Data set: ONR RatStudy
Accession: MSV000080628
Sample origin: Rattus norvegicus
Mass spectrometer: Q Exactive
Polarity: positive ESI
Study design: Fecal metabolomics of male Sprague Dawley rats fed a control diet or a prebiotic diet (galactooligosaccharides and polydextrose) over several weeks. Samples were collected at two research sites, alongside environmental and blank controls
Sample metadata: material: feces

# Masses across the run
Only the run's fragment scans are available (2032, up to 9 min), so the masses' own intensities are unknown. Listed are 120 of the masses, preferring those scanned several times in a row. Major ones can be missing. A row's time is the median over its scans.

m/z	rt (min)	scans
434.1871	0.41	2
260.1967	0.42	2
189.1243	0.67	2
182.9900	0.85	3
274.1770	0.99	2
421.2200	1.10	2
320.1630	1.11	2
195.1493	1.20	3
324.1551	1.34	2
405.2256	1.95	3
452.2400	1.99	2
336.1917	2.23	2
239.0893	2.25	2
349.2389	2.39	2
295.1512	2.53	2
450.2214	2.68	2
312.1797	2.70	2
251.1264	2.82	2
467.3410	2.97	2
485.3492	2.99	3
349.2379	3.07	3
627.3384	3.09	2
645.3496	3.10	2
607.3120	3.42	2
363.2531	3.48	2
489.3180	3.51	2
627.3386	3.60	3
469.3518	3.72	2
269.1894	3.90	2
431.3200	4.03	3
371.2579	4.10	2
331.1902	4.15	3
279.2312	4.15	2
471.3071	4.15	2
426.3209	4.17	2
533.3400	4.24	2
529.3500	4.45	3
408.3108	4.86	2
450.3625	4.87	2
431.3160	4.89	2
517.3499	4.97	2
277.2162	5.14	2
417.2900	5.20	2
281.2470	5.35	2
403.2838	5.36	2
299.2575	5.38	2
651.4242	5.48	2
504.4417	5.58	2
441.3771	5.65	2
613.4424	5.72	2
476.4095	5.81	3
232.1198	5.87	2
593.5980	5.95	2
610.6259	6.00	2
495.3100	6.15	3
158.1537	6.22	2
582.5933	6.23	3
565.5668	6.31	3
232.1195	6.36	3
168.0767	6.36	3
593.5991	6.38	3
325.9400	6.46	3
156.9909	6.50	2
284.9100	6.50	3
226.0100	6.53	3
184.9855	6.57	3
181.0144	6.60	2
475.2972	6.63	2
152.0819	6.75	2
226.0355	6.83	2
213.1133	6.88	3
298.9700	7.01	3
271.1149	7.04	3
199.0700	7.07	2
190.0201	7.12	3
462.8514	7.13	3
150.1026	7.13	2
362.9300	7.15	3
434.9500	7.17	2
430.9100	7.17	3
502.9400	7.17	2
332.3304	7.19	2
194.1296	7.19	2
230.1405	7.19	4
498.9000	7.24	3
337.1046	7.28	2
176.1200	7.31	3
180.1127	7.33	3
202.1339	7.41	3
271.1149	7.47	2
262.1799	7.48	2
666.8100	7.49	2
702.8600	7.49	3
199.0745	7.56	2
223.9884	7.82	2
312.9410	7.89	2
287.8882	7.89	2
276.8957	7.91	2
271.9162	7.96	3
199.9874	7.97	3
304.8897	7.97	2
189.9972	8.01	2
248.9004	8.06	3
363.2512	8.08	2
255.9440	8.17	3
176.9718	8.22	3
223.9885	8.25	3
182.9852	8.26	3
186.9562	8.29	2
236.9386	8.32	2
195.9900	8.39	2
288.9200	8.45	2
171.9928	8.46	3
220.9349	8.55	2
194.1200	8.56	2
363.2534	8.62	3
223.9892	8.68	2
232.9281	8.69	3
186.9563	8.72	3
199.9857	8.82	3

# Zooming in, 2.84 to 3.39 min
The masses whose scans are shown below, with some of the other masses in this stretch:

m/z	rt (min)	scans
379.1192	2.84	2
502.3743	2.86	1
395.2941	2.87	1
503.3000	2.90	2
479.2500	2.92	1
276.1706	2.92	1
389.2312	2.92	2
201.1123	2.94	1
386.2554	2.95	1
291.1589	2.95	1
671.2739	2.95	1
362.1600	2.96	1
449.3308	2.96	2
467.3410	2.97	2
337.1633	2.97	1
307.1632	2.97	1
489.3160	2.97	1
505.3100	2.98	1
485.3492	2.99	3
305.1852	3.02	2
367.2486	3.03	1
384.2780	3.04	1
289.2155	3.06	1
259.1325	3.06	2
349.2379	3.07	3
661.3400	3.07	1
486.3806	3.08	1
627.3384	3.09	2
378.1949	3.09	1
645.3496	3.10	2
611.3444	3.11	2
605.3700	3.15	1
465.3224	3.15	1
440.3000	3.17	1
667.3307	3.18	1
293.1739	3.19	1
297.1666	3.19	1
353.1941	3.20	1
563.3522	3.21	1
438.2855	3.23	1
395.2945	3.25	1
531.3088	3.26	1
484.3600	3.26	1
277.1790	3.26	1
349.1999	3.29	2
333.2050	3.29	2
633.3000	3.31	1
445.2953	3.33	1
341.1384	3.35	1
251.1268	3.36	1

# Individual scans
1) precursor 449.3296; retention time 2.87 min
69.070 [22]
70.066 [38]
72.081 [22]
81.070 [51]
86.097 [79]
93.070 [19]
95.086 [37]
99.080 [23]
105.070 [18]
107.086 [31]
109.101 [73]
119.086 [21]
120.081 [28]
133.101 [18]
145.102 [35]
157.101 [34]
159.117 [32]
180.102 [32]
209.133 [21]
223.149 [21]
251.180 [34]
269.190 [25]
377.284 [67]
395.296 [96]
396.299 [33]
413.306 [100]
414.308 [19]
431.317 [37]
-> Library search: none. Ranked ion formulas (unconfirmed): C26H46N2O2P+, score 0.10. By mass alone: 159.117 C12H15+, 157.101 C12H13+, 145.102 C11H13+, 133.101 C10H13+, 120.081 C8H10N+, 119.086 C9H11+, 109.101 C8H13+, 107.086 C8H11+, 105.070 C8H9+, 95.086 C7H11+, 93.070 C7H9+, 86.097 C5H12N+, 81.070 C6H9+, 72.081 C4H10N+, 70.066 C4H8N+, 69.070 C5H9+.

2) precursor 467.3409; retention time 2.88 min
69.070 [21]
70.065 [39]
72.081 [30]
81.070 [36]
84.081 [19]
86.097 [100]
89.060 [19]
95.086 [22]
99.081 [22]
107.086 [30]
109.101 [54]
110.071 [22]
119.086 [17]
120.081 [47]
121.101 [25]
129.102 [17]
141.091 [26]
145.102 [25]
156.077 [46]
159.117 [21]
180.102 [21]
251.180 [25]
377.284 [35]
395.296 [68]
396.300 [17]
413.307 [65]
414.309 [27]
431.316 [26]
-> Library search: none. Formula: undetermined. By mass alone: 159.117 C12H15+, 145.102 C11H13+, 121.101 C9H13+, 120.081 C8H10N+, 119.086 C9H11+, 109.101 C8H13+, 107.086 C8H11+, 95.086 C7H11+, 89.060 C4H9O2+, 86.097 C5H12N+, 84.081 C5H10N+, 81.070 C6H9+, 72.081 C4H10N+, 70.065 C4H8N+, 69.070 C5H9+.

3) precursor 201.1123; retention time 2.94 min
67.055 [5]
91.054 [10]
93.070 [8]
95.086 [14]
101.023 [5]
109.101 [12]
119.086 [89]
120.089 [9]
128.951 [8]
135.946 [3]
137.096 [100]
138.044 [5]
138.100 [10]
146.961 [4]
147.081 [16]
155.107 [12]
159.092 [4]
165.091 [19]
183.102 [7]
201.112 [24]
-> Composition C10H17O4+; not identified further. Confidence 1.00.
Peak assignments:
  201.112 C10H17O4+ (precursor)
  183.102 C10H15O3+ (H2O lost)
  165.091 C10H13O2+ (2 H2O lost)
  155.107 C9H15O2+ (CH2O2 lost)
  147.081 C10H11O+ (3 H2O lost)
  137.096 C9H13O+ (CH2O2 + H2O lost)
  119.086 C9H11+
  109.101 C8H13+ (C2H4O4 lost)
  101.023 C4H5O3+
  95.086 C7H11+
  93.070 C7H9+
  91.054 C7H7+
  67.055 C5H7+

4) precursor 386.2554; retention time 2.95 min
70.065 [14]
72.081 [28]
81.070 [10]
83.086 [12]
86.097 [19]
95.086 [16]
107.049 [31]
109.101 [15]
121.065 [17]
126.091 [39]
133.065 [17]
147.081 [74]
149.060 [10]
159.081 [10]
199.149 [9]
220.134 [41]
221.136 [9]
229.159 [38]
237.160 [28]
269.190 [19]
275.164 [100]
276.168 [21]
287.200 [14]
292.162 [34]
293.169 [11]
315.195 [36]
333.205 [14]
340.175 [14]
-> Best ion formula, uncertain: C20H36NO6+. A better scan would help confirm this. Confidence 0.83.
Peak assignments:
  333.205 C20H29O4+ (2 H2O + NH3 lost)
  315.195 C20H27O3+
  287.200 C19H27O2+
  275.164 C17H23O3+
  269.190 C19H25O+
  199.149 C15H19+
  159.081 C11H11O+
  149.060 C9H9O2+
  147.081 C10H11O+
  133.065 C9H9O+
  121.065 C8H9O+
  109.101 C8H13+
  107.049 C7H7O+
  95.086 C7H11+
  83.086 C6H11+
  81.070 C6H9+

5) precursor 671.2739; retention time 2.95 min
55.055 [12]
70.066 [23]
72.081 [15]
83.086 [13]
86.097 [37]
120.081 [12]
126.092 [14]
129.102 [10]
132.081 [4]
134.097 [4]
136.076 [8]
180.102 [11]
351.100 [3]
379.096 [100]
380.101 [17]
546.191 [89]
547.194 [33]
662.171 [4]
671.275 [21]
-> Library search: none. Formula: undetermined. By mass alone: 120.081 C8H10N+, 86.097 C5H12N+, 83.086 C6H11+, 72.081 C4H10N+, 70.066 C4H8N+, 55.055 C4H7+.

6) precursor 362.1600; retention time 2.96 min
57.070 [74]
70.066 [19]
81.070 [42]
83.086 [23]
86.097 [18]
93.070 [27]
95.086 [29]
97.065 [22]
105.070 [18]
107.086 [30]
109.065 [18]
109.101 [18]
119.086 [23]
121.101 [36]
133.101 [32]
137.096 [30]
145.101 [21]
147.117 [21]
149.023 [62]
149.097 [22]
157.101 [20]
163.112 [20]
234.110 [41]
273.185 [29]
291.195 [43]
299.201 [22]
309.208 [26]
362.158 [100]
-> Best ion formula, uncertain: C19H24NO6+. Confidence 0.53.
Peak assignments:
  362.158 C19H24NO6+ (precursor)
  163.112 C11H15O+
  157.101 C12H13+
  149.097 C10H13O+
  149.023 C8H5O3+
  147.117 C11H15+
  145.101 C11H13+
  137.096 C9H13O+
  133.101 C10H13+
  121.101 C9H13+
  119.086 C9H11+
  109.101 C8H13+
  109.065 C7H9O+
  107.086 C8H11+
  105.070 C8H9+
  97.065 C6H9O+
  95.086 C7H11+
  93.070 C7H9+
  86.097 C5H12N+
  83.086 C6H11+
  81.070 C6H9+
  70.066 C4H8N+
  57.070 C4H9+

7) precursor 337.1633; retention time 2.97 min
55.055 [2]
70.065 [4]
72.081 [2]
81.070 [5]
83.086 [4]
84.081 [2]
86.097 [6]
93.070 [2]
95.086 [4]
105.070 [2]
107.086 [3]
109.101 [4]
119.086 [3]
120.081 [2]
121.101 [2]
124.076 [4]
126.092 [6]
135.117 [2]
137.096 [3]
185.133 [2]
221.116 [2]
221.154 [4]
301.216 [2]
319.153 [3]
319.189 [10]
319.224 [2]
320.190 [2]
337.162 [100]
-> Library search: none. Formula: undetermined. Mass differences fit H2O to 319.153. By mass alone: 135.117 C10H15+, 126.092 C7H12NO+, 121.101 C9H13+, 120.081 C8H10N+, 119.086 C9H11+, 109.101 C8H13+, 107.086 C8H11+, 105.070 C8H9+, 95.086 C7H11+, 93.070 C7H9+, 86.097 C5H12N+, 84.081 C5H10N+, 83.086 C6H11+, 81.070 C6H9+, 72.081 C4H10N+, 70.065 C4H8N+, 55.055 C4H7+.

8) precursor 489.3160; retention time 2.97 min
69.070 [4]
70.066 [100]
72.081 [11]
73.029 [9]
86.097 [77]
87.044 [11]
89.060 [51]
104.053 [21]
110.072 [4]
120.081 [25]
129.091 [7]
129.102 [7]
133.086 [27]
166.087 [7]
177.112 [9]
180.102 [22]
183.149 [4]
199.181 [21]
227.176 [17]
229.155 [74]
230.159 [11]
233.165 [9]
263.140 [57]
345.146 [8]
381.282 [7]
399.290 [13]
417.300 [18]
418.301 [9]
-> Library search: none. Formula: undetermined. By mass alone: 133.086 C6H13O3+, 120.081 C8H10N+, 89.060 C4H9O2+, 87.044 C4H7O2+, 86.097 C5H12N+, 73.029 C3H5O2+, 72.081 C4H10N+, 70.066 C4H8N+.

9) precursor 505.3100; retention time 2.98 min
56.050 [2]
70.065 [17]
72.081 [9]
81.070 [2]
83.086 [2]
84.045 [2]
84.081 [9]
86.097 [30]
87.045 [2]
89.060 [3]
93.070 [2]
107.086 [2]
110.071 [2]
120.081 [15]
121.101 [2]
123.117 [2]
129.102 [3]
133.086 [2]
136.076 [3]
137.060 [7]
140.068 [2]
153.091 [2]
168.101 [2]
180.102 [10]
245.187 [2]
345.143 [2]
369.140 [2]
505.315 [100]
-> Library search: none. Ranked ion formulas (unconfirmed): C24H45N2O9+, score 0.09. By mass alone: 123.117 C9H15+, 121.101 C9H13+, 120.081 C8H10N+, 107.086 C8H11+, 93.070 C7H9+, 89.060 C4H9O2+, 87.045 C4H7O2+, 86.097 C5H12N+, 84.081 C5H10N+, 84.045 C4H6NO+, 83.086 C6H11+, 81.070 C6H9+, 72.081 C4H10N+, 70.065 C4H8N+, 56.050 C3H6N+.

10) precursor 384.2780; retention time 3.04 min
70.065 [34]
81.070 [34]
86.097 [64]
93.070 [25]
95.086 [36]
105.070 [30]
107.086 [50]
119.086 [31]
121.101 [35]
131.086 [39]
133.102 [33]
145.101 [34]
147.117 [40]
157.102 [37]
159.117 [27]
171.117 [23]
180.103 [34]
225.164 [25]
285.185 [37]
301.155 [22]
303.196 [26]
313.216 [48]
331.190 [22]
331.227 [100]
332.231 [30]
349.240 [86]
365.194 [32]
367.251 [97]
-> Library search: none. Formula: undetermined. Mass differences fit NH3 to 367.251, H2O + NH3 to 349.240. By mass alone: 171.117 C13H15+, 159.117 C12H15+, 157.102 C12H13+, 147.117 C11H15+, 145.101 C11H13+, 133.102 C10H13+, 131.086 C10H11+, 121.101 C9H13+, 119.086 C9H11+, 107.086 C8H11+, 105.070 C8H9+, 95.086 C7H11+, 93.070 C7H9+, 86.097 C5H12N+, 81.070 C6H9+, 70.065 C4H8N+.

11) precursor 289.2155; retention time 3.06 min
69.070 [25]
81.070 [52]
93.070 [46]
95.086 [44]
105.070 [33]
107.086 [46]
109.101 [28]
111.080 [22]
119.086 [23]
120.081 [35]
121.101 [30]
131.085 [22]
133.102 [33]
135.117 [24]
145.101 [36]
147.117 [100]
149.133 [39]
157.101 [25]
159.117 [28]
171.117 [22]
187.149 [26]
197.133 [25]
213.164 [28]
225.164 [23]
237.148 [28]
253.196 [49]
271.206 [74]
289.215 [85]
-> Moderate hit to Dehydroepiandrosterone, CC12CCC3C(CC=C4CC(O)CCC43C)C1CCC2=O; C19H28O2 as [M+H]+. The formula is firmer than the structure. The spectrum does not separate it from androstanedione (CC12CCC3C(CCC4CC(=O)CCC43C)C1CCC2=O).
Peak assignments:
  289.215 C19H29O2+ (precursor)
  271.206 C19H27O+ (H2O lost)
  253.196 C19H25+ (2 H2O lost)
  225.164 C17H21+
  213.164 C16H21+ (C3H8O2 lost)
  187.149 C14H19+
  171.117 C13H15+
  159.117 C12H15+
  157.101 C12H13+
  149.133 C11H17+
  147.117 C11H15+
  145.101 C11H13+
  135.117 C10H15+
  133.102 C10H13+
  131.085 C10H11+
  121.101 C9H13+
  119.086 C9H11+
  109.101 C8H13+
  107.086 C8H11+
  105.070 C8H9+
  95.086 C7H11+
  93.070 C7H9+
  81.070 C6H9+
  69.070 C5H9+

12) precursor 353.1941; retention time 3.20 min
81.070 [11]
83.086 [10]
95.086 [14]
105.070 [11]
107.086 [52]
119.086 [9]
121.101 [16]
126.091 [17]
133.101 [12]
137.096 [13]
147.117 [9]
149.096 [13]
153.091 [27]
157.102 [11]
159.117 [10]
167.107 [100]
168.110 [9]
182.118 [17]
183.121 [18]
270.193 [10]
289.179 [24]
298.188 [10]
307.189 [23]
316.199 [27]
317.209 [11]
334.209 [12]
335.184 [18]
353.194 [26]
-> Ion C19H29O6+, likely [M+H]+ of C19H28O6; structure open. Confidence 0.72.
Peak assignments:
  353.194 C19H29O6+ (precursor)
  335.184 C19H27O5+ (H2O lost)
  307.189 C18H27O4+ (CH2O2 lost)
  289.179 C18H25O3+ (CH2O2 + H2O lost)
  167.107 C10H15O2+
  159.117 C12H15+
  157.102 C12H13+
  153.091 C9H13O2+
  149.096 C10H13O+
  147.117 C11H15+
  137.096 C9H13O+
  133.101 C10H13+
  121.101 C9H13+
  119.086 C9H11+
  107.086 C8H11+
  105.070 C8H9+
  95.086 C7H11+
  83.086 C6H11+
  81.070 C6H9+

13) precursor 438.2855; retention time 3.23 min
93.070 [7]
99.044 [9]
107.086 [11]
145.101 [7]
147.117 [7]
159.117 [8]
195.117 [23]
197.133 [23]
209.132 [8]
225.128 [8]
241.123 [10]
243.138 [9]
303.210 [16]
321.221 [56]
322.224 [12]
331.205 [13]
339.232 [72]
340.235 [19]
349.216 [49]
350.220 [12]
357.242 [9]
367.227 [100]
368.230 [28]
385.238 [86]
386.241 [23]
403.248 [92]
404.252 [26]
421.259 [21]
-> Ion C24H40NO6+, likely [M+NH4]+ of C24H36O6; structure open. Confidence 0.98.
Peak assignments:
  421.259 C24H37O6+ (NH3 lost)
  403.248 C24H35O5+ (H2O + NH3 lost)
  385.238 C24H33O4+ (2 H2O + NH3 lost)
  367.227 C24H31O3+
  357.242 C23H33O3+
  349.216 C24H29O2+
  339.232 C23H31O2+
  321.221 C23H29O+
  303.210 C23H27+
  225.128 C16H17O+
  209.132 C16H17+
  197.133 C15H17+
  195.117 C15H15+
  159.117 C12H15+
  147.117 C11H15+
  145.101 C11H13+
  107.086 C8H11+
  99.044 C5H7O2+
  93.070 C7H9+

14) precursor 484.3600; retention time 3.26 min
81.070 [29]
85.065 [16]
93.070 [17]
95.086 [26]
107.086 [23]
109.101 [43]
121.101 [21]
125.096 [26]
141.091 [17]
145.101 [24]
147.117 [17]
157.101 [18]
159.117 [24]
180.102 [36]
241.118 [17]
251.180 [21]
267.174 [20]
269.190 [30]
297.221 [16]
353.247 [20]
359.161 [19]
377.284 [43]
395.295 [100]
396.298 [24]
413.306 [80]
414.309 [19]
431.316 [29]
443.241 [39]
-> Composition C27H50NO6+; not identified further. Confidence 1.00.
Peak assignments:
  431.316 C27H43O4+ (2 H2O + NH3 lost)
  413.306 C27H41O3+
  395.295 C27H39O2+
  353.247 C24H33O2+
  251.180 C19H23+
  180.102 C10H14NO2+
  159.117 C12H15+
  157.101 C12H13+
  147.117 C11H15+
  145.101 C11H13+
  141.091 C8H13O2+
  125.096 C8H13O+
  121.101 C9H13+
  109.101 C8H13+
  107.086 C8H11+
  95.086 C7H11+
  93.070 C7H9+
  85.065 C5H9O+
  81.070 C6H9+

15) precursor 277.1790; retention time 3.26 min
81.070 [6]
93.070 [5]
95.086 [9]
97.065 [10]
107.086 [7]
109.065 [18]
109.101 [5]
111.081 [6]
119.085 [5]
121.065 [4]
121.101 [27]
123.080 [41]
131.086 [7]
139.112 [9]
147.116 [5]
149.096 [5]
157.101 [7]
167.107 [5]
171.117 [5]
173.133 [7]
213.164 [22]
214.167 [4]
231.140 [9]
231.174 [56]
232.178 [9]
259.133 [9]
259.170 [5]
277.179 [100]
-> Composition C17H25O3+; not identified further. Confidence 1.00.
Peak assignments:
  277.179 C17H25O3+ (precursor)
  259.170 C17H23O2+ (H2O lost)
  231.174 C16H23O+ (CH2O2 lost)
  213.164 C16H21+ (CH2O2 + H2O lost)
  173.133 C13H17+
  171.117 C13H15+
  167.107 C10H15O2+
  157.101 C12H13+
  149.096 C10H13O+
  147.116 C11H15+
  139.112 C9H15O+
  131.086 C10H11+
  123.080 C8H11O+
  121.101 C9H13+
  121.065 C8H9O+
  119.085 C9H11+
  111.081 C7H11O+
  109.101 C8H13+
  109.065 C7H9O+
  107.086 C8H11+
  97.065 C6H9O+
  95.086 C7H11+
  93.070 C7H9+
  81.070 C6H9+

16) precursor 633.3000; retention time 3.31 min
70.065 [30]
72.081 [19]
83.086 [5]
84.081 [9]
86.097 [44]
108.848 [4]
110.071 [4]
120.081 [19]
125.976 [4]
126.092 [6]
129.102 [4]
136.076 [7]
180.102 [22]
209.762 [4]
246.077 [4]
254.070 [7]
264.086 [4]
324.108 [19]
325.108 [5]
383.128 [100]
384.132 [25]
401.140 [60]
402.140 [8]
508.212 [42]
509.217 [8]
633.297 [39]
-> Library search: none. Formula: undetermined. By mass alone: 136.076 C8H10NO+, 126.092 C7H12NO+, 120.081 C8H10N+, 86.097 C5H12N+, 84.081 C5H10N+, 72.081 C4H10N+, 70.065 C4H8N+.

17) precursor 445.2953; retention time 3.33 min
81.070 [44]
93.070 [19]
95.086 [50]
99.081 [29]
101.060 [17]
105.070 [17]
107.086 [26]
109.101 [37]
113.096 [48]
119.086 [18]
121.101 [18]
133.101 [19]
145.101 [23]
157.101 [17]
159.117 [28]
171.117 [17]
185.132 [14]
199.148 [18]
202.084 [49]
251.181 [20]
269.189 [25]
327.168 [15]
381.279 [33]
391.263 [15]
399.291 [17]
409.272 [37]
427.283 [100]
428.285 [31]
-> Best ion formula, uncertain: C27H41O5+. Confidence 0.81.
Peak assignments:
  427.283 C27H39O4+ (H2O lost)
  409.272 C27H37O3+ (2 H2O lost)
  399.291 C26H39O3+ (CH2O2 lost)
  391.263 C27H35O2+ (3 H2O lost)
  381.279 C26H37O2+ (CH2O2 + H2O lost)
  269.189 C19H25O+
  199.148 C15H19+
  185.132 C14H17+
  171.117 C13H15+
  159.117 C12H15+
  157.101 C12H13+
  145.101 C11H13+
  133.101 C10H13+
  121.101 C9H13+
  119.086 C9H11+
  113.096 C7H13O+
  109.101 C8H13+
  107.086 C8H11+
  105.070 C8H9+
  101.060 C5H9O2+
  99.081 C6H11O+
  95.086 C7H11+
  93.070 C7H9+
  81.070 C6H9+

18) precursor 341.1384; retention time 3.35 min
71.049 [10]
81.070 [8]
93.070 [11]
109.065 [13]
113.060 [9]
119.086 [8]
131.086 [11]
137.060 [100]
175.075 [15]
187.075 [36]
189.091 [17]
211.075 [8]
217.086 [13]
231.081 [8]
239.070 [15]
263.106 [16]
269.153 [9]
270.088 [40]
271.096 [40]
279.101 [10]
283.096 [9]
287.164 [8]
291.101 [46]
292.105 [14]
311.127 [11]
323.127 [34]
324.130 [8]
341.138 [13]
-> Composition C20H21O5+; not identified further. Confidence 0.97.
Peak assignments:
  341.138 C20H21O5+ (precursor)
  323.127 C20H19O4+ (H2O lost)
  311.127 C19H19O4+ (CH2O lost)
  291.101 C19H15O3+
  283.096 C17H15O4+ (C3H6O lost)
  279.101 C18H15O3+ (C2H6O2 lost)
  271.096 C16H15O4+ (C4H6O lost)
  270.088 C16H14O4+•
  269.153 C18H21O2+ (C2O3 lost)
  263.106 C18H15O2+ (C2H6O3 lost)
  239.070 C15H11O3+
  231.081 C17H11O+
  217.086 C13H13O3+
  211.075 C14H11O2+
  189.091 C12H13O2+
  187.075 C12H11O2+
  175.075 C11H11O2+
  137.060 C8H9O2+
  131.086 C10H11+
  119.086 C9H11+
  113.060 C6H9O2+
  109.065 C7H9O+
  93.070 C7H9+
  81.070 C6H9+
  71.049 C4H7O+

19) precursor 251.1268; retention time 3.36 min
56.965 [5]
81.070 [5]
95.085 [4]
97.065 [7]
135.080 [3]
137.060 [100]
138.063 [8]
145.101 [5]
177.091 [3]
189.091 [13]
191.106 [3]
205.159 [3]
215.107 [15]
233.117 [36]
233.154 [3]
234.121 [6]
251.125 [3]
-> Composition C14H19O4+; not identified further. Confidence 1.00. Class: Benzopyrans.
Peak assignments:
  233.117 C14H17O3+ (H2O lost)
  215.107 C14H15O2+ (2 H2O lost)
  189.091 C12H13O2+ (C2H6O2 lost)
  145.101 C11H13+
  137.060 C8H9O2+
  97.065 C6H9O+
  81.070 C6H9+

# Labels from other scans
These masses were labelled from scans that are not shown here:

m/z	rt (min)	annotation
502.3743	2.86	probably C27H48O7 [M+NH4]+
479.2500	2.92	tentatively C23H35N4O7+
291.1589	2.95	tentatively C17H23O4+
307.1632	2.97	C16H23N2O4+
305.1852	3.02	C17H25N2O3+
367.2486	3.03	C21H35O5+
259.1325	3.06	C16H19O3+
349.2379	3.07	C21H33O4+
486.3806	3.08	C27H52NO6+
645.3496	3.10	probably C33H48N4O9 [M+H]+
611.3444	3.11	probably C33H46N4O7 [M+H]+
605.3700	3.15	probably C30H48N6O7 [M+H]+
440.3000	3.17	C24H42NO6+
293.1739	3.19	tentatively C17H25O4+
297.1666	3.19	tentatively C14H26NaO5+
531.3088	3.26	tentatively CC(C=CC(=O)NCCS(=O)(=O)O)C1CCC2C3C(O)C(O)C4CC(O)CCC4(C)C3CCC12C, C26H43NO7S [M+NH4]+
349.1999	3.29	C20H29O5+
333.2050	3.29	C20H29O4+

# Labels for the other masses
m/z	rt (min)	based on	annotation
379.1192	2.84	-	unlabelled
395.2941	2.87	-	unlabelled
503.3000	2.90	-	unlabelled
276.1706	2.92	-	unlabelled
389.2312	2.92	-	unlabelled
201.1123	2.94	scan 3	C10H17O4+
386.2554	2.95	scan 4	tentatively C20H36NO6+
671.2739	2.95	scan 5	unlabelled
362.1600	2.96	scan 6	tentatively C19H24NO6+
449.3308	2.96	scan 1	unlabelled
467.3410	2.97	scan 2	unlabelled
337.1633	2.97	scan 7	unlabelled
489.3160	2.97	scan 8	unlabelled
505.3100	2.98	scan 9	unlabelled
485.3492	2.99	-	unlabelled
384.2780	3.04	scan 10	unlabelled
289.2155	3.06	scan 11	tentatively Dehydroepiandrosterone or an isomer, C19H28O2 [M+H]+
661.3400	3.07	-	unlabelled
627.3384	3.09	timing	probably [M+H-H2O]+ of the molecule that gives 645.3496 (C33H48N4O9)
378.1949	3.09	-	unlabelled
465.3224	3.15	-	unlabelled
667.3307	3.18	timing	probably [M+Na]+ of the molecule that gives 645.3496 (C33H48N4O9)
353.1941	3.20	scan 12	probably C19H28O6 [M+H]+
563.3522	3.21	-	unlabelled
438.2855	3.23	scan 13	probably C24H36O6 [M+NH4]+
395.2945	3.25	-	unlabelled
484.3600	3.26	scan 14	C27H50NO6+
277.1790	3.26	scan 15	C17H25O3+
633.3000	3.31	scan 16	unlabelled
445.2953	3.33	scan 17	tentatively C27H41O5+
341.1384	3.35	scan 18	C20H21O5+
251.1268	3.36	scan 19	C14H19O4+

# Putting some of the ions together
- At 3.10 min, 3 masses probably come from one molecule, C33H48N4O9: 645.3496 [M+H]+, 667.3307 [M+Na]+ and 627.3384 [M+H-H2O]+.